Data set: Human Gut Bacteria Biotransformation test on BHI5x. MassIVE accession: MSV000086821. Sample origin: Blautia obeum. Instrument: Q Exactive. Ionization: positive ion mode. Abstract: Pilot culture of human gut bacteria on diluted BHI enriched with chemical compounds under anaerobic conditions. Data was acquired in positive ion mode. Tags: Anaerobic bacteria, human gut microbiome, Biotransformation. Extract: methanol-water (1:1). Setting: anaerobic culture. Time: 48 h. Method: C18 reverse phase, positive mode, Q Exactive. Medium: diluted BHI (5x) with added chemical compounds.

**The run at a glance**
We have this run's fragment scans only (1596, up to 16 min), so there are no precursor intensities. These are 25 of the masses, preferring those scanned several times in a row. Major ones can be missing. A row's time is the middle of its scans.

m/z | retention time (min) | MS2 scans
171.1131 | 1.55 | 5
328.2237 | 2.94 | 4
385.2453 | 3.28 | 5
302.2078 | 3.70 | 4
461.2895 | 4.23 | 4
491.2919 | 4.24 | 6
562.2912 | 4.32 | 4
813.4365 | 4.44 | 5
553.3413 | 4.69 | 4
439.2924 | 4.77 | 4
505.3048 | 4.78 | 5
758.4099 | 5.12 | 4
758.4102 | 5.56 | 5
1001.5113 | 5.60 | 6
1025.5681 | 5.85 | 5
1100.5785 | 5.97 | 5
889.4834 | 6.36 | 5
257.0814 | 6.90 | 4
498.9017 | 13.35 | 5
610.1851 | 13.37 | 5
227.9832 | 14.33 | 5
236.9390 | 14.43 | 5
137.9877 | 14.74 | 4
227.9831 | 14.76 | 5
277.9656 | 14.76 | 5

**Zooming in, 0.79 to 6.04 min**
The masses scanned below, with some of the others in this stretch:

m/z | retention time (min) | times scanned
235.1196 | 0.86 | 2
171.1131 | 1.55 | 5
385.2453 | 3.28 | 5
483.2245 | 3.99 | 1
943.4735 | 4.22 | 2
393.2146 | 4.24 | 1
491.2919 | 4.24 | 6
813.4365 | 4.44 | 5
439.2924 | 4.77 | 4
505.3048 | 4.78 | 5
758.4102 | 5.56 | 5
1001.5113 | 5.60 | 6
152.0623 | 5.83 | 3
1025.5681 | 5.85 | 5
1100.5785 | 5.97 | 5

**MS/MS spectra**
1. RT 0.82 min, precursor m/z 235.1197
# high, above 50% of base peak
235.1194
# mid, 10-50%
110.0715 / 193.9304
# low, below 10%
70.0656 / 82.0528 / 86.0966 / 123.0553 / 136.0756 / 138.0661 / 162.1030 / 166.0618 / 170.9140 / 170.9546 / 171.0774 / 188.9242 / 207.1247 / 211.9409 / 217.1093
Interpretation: [M+H]+ of C11H14N4O2, probably Cyclo(his-pro), O=C1C(Cc2cnc[nH]2)N=C(O)C2CCCN12.
Peak assignments: 70.0656 C4H8N+ pyrrolinium (proline/pyrrolidine immonium) | 86.0966 C5H12N+ | 110.0715 C5H8N3+ histidine immonium | 123.0553 C6H7N2O+ | 136.0756 C8H10NO+ | 138.0661 C6H8N3O+ | 162.1030 C9H12N3+ | 166.0618 C7H8N3O2+ | 207.1247 C10H15N4O+ | 217.1093 C11H13N4O+ | 235.1194 C11H15N4O2+ precursor
Structure candidates for C11H14N4O2 [M+H]+, most likely first: Cyclo(his-pro), O=C1C(Cc2cnc[nH]2)N=C(O)C2CCCN12 (79%) | something else (21%)

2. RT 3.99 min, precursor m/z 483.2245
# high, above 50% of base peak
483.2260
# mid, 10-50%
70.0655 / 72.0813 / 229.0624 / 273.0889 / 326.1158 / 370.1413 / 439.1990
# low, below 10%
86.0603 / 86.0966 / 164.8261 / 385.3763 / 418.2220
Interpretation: Best ion formula, uncertain: C20H36N4NaO6S+. This scan alone may not settle the call.
Peak assignments: 70.0655 C4H8N+ | 72.0813 C4H10N+ | 86.0603 C4H8NO+ | 86.0966 C5H12N+ | 326.1158 C12H21N3NaO4S+ | 370.1413 C14H25N3NaO5S+ | 439.1990 C18H32N4NaO5S+ | 483.2260 C20H36N4NaO6S+ precursor

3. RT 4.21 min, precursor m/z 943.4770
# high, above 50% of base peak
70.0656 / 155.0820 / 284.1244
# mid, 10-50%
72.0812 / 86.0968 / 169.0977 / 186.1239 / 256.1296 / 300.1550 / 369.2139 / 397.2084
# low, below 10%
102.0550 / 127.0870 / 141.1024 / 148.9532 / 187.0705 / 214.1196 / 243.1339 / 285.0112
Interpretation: Best ion formula, uncertain: C40H67N10O16+.
Peak assignments: 70.0656 C4H8N+ | 72.0812 C4H10N+ | 86.0968 C5H12N+ | 102.0550 C4H8NO2+ | 127.0870 C6H11N2O+ | 141.1024 C7H13N2O+ | 155.0820 C7H11N2O2+ | 169.0977 C8H13N2O2+ | 186.1239 C8H16N3O2+ | 214.1196 C9H16N3O3+ | 243.1339 C11H19N2O4+ | 256.1296 C11H18N3O4+ | 284.1244 C12H18N3O5+ | 285.0112 C8H5N4O8+ | 300.1550 C13H22N3O5+ | 369.2139 C17H29N4O5+

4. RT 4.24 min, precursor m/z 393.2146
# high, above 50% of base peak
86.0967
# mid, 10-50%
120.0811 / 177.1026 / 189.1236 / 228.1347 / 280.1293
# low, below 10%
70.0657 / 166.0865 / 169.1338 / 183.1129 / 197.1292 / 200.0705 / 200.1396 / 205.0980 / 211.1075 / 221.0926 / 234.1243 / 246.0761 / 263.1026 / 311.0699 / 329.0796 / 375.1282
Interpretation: [M+H]+ of C19H28N4O5; a weak lead is Leu-Asn-Phe, CC(C)CC(N)C(=O)NC(CC(N)=O)C(=O)NC(Cc1ccccc1)C(=O)O or something close to it. Likely class: Polypeptides.
Peak assignments: 70.0657 C4H8N+ | 86.0967 C5H12N+ | 120.0811 C8H10N+ | 177.1026 C10H13N2O+ | 183.1129 C9H15N2O2+ | 189.1236 C8H17N2O3+ | 205.0980 C11H13N2O2+ | 211.1075 C10H15N2O3+ | 228.1347 C10H18N3O3+ | 246.0761 C13H12NO4+ | 280.1293 C13H18N3O4+
Structure candidates for C19H28N4O5 [M+H]+, most likely first: Leu-Asn-Phe, CC(C)CC(N)C(=O)NC(CC(N)=O)C(=O)NC(Cc1ccccc1)C(=O)O (30%) | Ile-Asn-Phe, CCC(C)C(N)C(=O)NC(CC(N)=O)C(=O)NC(Cc1ccccc1)C(=O)O (10%) | something else (60%)

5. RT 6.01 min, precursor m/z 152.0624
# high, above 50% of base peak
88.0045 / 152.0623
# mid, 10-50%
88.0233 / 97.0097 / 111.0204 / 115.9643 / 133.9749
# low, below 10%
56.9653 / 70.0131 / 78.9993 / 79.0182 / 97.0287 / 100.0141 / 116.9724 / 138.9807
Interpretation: No confident formula. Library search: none.

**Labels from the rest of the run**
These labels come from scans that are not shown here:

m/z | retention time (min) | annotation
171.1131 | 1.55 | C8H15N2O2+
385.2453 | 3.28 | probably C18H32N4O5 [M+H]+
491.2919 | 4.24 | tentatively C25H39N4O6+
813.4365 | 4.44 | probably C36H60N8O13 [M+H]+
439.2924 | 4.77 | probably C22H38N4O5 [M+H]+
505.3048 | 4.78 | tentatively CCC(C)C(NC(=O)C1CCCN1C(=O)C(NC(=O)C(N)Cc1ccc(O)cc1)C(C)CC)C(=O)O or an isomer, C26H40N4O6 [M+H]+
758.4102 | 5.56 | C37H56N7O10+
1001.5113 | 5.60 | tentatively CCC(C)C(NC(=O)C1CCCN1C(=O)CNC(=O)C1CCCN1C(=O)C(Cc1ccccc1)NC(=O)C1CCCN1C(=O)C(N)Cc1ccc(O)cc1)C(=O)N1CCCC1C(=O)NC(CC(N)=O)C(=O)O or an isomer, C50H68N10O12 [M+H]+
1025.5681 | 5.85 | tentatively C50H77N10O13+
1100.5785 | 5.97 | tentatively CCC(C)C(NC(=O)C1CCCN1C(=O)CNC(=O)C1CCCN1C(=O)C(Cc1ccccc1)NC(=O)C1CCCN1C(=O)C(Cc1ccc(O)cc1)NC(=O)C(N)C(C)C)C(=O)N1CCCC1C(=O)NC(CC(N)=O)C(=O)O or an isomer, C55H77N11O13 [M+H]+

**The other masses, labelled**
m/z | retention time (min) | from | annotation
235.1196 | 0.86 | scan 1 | likely Cyclo(his-pro), C11H14N4O2 [M+H]+
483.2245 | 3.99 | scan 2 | tentatively C20H36N4NaO6S+
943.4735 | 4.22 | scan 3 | tentatively C40H67N10O16+
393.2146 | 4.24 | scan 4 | tentatively Leu-Asn-Phe or an isomer, C19H28N4O5 [M+H]+
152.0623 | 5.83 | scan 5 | not assigned